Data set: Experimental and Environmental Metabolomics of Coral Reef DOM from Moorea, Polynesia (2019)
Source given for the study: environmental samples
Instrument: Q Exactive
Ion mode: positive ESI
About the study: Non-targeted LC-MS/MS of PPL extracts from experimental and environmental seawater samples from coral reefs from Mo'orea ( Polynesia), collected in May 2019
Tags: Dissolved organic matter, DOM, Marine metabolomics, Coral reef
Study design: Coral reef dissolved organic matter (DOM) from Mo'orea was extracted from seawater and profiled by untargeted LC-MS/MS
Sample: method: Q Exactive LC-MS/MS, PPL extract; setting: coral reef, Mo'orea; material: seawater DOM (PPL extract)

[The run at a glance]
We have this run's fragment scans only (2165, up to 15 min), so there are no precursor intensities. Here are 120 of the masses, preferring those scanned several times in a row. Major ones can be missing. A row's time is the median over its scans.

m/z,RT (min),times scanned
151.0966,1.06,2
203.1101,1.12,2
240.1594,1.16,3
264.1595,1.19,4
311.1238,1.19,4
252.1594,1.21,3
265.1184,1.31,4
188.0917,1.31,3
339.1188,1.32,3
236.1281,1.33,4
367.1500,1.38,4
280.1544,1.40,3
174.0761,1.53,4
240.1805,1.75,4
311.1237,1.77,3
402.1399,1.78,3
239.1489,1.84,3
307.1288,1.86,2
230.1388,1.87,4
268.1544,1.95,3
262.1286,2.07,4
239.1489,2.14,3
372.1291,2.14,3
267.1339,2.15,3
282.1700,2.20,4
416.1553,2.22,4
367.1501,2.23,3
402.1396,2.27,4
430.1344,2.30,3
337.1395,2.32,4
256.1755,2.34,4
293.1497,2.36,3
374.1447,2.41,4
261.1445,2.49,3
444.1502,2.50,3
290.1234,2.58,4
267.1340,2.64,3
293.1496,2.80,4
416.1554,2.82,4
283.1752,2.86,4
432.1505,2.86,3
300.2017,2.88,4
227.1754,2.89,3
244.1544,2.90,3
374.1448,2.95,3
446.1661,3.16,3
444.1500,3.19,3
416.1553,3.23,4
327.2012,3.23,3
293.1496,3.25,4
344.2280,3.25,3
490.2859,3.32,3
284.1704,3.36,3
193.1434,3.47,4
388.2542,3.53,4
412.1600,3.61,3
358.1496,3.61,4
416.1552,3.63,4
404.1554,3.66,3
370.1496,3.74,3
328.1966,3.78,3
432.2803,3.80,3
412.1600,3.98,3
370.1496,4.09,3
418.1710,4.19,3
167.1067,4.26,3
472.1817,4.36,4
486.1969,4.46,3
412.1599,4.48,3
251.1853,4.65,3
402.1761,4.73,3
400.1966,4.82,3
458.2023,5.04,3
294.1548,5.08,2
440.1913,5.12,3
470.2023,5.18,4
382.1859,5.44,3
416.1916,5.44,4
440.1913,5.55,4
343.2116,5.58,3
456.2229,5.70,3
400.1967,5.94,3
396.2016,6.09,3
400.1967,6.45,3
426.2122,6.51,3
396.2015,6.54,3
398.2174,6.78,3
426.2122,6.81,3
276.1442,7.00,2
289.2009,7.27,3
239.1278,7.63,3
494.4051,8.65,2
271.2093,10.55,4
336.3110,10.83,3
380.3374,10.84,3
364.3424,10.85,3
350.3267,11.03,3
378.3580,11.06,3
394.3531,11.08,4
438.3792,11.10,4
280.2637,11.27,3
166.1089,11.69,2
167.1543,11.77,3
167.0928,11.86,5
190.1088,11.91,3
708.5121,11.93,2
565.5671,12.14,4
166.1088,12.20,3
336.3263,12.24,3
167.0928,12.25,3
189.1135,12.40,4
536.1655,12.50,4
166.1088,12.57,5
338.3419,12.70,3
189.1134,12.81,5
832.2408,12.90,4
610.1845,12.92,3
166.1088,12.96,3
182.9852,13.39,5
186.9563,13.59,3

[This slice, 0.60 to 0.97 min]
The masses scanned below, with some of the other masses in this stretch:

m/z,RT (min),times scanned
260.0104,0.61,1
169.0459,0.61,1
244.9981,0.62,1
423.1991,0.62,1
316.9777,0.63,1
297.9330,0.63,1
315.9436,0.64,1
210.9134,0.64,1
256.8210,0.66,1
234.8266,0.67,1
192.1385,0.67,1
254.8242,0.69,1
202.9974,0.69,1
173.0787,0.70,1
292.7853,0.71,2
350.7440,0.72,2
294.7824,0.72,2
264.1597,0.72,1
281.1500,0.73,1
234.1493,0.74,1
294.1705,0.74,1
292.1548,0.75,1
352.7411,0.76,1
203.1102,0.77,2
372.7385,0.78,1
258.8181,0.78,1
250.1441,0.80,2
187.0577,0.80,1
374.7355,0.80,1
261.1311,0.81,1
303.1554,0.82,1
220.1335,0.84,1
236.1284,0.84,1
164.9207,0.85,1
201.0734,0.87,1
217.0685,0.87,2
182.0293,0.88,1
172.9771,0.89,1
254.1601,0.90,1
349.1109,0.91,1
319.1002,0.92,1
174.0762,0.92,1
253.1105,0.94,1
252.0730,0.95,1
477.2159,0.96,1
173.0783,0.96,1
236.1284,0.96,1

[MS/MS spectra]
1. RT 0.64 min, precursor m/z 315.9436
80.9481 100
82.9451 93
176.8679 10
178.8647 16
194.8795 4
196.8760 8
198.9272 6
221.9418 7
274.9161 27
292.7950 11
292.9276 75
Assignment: Likely inorganic or metal-containing ion.

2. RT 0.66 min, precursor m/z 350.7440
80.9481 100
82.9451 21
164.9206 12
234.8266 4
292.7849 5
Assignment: Likely inorganic or metal-containing ion.

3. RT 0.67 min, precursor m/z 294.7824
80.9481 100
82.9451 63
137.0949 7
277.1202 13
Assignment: Likely inorganic or metal-containing ion.

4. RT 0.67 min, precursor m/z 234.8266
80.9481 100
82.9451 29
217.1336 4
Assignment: Likely inorganic or metal-containing ion. A better scan would help confirm this.

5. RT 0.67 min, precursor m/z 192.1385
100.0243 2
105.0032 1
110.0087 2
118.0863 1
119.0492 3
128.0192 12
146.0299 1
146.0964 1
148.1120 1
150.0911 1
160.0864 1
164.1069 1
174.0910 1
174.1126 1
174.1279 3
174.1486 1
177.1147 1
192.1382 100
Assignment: Ion formula C12H18NO+; adduct and structure open.

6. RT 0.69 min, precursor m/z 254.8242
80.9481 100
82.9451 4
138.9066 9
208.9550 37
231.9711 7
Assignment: Likely inorganic or metal-containing ion.

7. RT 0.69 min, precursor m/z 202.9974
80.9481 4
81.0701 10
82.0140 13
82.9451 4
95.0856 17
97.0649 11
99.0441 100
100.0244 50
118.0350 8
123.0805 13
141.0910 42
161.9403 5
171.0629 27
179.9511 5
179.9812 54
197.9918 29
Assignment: No annotation.

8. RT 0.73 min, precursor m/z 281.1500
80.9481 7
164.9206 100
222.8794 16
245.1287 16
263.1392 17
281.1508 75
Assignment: Ion formula C14H21N2O4+; adduct and structure open. A better scan would help confirm this.

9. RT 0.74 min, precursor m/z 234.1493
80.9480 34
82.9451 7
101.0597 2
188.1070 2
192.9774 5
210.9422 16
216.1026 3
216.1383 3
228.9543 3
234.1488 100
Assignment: Best ion formula, uncertain: C14H20NO2+. A better scan would help confirm this.

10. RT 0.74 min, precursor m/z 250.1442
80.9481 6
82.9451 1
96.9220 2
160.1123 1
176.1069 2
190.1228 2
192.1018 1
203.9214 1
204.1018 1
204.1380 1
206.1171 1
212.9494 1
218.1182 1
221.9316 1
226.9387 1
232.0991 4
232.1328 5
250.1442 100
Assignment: Ion formula C14H20NO3+; adduct and structure open. A better scan would help confirm this.

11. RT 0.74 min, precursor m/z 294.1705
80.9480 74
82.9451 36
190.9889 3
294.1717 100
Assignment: Best ion formula, uncertain: C16H24NO4+. A better scan would help confirm this.

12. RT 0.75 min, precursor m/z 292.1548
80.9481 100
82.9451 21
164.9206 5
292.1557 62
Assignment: Ion formula C16H22NO4+; adduct and structure open. A better scan would help confirm this.

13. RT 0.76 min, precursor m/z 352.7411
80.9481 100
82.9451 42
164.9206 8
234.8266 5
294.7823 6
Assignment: Likely inorganic or metal-containing ion.

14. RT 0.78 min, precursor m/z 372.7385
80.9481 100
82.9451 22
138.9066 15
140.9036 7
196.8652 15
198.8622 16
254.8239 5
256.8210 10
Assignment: Likely inorganic or metal-containing ion.

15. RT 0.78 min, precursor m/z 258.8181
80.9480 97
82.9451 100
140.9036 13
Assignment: Likely inorganic or metal-containing ion.

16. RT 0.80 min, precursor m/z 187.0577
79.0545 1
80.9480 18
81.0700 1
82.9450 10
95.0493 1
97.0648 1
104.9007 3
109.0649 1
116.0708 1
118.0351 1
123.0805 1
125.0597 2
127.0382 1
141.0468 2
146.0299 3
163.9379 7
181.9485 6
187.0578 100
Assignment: Best ion formula, uncertain: C6H12NaO5+. A better scan would help confirm this.

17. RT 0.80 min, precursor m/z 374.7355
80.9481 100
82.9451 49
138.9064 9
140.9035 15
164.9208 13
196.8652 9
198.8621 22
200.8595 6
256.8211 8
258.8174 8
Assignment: Likely inorganic or metal-containing ion.

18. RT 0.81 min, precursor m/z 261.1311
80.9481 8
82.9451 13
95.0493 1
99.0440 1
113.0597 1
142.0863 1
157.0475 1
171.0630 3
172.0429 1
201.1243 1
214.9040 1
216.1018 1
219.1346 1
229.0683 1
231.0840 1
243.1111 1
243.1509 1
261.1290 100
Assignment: By mass alone: 142.0863 C7H12NO2+, 95.0493 C6H7O+.

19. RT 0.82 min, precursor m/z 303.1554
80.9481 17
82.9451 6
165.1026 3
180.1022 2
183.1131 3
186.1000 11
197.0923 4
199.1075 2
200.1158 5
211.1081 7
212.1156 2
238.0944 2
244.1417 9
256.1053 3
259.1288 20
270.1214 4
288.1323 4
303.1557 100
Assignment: Ion C13H23N2O6+, likely [M+H]+ of C13H22N2O6; structure open. Likely class: Carboxylic acids and derivatives.
Chance of each structure for C13H22N2O6 [M+H]+: CN=C1CC(O)(CO)CC(NC(C(=O)O)C(C)O)=C1OC (0.13); Palythinol, COC1=C(NC(C)CO)CC(O)(CO)CC1=NCC(=O)O (0.05); COC1=C(NCC(C)O)CC(O)(CO)CC1=NCC(=O)O (0.04); not listed (0.78)
Peak formulas, by exact mass: 303.1557 = precursor; 288.1323 = C12H20N2O6+•; 270.1214 = C12H18N2O5+•; 259.1288 = C11H19N2O5+ loss of C2H4O; 256.1053 = C11H16N2O5+•; 238.0944 = C11H14N2O4+•; 211.1081 = C10H15N2O3+ loss of C3H8O3; 199.1075 = C9H15N2O3+; 197.0923 = C9H13N2O3+; 183.1131 = C9H15N2O2+; 180.1022 = C10H14NO2+; 165.1026 = C9H13N2O+

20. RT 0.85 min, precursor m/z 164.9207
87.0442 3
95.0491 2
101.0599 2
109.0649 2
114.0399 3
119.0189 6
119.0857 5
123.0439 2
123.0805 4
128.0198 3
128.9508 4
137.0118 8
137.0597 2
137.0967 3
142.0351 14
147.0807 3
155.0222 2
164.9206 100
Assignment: Unassigned.

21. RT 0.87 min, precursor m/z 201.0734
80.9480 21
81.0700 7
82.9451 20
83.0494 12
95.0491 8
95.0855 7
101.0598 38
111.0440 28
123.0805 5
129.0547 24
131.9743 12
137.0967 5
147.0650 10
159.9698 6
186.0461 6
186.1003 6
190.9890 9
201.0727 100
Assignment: Ion C7H14NaO5+, likely [M+Na]+ of C7H14O5; structure open. A better scan would help confirm this.
Peak formulas, by exact mass: 201.0727 = precursor; 147.0650 = C6H11O4+ loss of CH3NaO; 129.0547 = C6H9O3+; 111.0440 = C6H7O2+; 101.0598 = C5H9O2+; 95.0491 = C6H7O+; 83.0494 = C5H7O+; 81.0700 = C6H9+

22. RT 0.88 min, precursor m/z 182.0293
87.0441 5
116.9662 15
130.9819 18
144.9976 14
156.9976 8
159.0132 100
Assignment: Likely inorganic or metal-containing ion. A better scan would help confirm this.

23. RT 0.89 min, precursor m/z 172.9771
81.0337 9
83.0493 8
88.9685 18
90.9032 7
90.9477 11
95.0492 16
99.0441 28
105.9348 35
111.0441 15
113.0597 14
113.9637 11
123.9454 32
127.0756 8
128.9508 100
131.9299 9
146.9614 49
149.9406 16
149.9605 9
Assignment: Likely inorganic or metal-containing ion.

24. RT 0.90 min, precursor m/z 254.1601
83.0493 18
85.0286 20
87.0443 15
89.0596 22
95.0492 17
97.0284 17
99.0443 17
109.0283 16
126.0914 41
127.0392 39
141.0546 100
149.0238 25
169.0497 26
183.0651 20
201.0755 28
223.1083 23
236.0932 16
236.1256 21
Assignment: Ion formula C10H24NO6+; adduct and structure open. A better scan would help confirm this.
Peak formulas, by exact mass: 141.0546 = C7H9O3+; 127.0392 = C6H7O3+; 109.0283 = C6H5O2+; 99.0443 = C5H7O2+; 97.0284 = C5H5O2+; 95.0492 = C6H7O+; 89.0596 = C4H9O2+; 87.0443 = C4H7O2+; 85.0286 = C4H5O2+; 83.0493 = C5H7O+

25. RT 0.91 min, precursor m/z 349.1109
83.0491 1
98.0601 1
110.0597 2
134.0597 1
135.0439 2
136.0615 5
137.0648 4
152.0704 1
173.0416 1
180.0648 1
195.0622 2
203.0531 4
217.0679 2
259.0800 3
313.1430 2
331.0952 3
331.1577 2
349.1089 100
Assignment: Best ion formula, uncertain: C12H22NaO10+. A better scan would help confirm this.

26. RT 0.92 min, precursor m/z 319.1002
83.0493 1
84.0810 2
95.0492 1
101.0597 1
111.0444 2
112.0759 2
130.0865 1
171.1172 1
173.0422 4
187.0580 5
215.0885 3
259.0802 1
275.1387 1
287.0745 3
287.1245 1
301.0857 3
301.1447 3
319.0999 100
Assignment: Neutral losses: CH4O to 287.0745, C2H4O2 to 259.0802, C5H8O4 to 187.0580, C6H10O4 to 173.0422. By mass alone: 171.1172 C13H15+, 130.0865 C6H12NO2+, 112.0759 C6H10NO+, 111.0444 C6H7O2+, 101.0597 C5H9O2+, 95.0492 C6H7O+, 84.0810 C5H10N+, 83.0493 C5H7O+.

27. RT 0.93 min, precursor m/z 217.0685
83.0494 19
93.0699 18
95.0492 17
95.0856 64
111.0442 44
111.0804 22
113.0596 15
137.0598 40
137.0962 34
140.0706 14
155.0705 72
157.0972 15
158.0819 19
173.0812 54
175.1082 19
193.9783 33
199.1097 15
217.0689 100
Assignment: Ion C7H14NaO6+, likely [M+Na]+ of C7H14O6; structure open.

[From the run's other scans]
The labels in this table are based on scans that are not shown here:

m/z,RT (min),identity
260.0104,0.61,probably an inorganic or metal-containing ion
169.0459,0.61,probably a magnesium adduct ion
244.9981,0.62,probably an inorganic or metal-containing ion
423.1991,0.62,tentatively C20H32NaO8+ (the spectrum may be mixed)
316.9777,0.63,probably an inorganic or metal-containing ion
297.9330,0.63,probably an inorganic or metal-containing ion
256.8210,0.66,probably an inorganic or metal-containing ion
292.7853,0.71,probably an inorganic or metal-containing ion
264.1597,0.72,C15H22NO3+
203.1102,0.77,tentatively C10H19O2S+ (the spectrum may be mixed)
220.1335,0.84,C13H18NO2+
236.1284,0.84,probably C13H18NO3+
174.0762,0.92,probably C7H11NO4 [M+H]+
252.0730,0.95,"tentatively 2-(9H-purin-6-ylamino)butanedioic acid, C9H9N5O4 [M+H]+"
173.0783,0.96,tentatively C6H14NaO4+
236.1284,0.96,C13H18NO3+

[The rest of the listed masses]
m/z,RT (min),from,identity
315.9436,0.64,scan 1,probably an inorganic or metal-containing ion
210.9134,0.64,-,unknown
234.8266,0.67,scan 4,probably an inorganic or metal-containing ion
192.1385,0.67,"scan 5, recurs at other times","probably C12H18NO+ (perhaps background, or a peak's tail)"
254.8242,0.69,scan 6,probably an inorganic or metal-containing ion
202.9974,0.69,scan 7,unknown
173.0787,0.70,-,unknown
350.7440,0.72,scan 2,probably an inorganic or metal-containing ion
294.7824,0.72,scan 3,probably an inorganic or metal-containing ion
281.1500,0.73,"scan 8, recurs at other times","probably C14H21N2O4+ (perhaps background, or a peak's tail)"
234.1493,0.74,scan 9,tentatively C14H20NO2+
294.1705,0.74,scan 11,tentatively C16H24NO4+
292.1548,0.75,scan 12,probably C16H22NO4+
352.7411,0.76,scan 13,probably an inorganic or metal-containing ion
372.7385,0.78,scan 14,probably an inorganic or metal-containing ion
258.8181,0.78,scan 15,probably an inorganic or metal-containing ion
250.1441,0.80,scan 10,probably C14H20NO3+
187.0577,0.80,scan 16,tentatively C6H12NaO5+
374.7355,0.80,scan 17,probably an inorganic or metal-containing ion
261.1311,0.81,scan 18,unknown
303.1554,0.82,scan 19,probably C13H22N2O6 [M+H]+
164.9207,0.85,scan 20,unknown
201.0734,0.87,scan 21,probably C7H14O5 [M+Na]+
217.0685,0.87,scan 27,probably C7H14O6 [M+Na]+
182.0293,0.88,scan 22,probably an inorganic or metal-containing ion
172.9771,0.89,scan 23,probably an inorganic or metal-containing ion
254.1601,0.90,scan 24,probably C10H24NO6+
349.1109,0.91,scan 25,tentatively C12H22NaO10+
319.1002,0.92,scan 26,unknown
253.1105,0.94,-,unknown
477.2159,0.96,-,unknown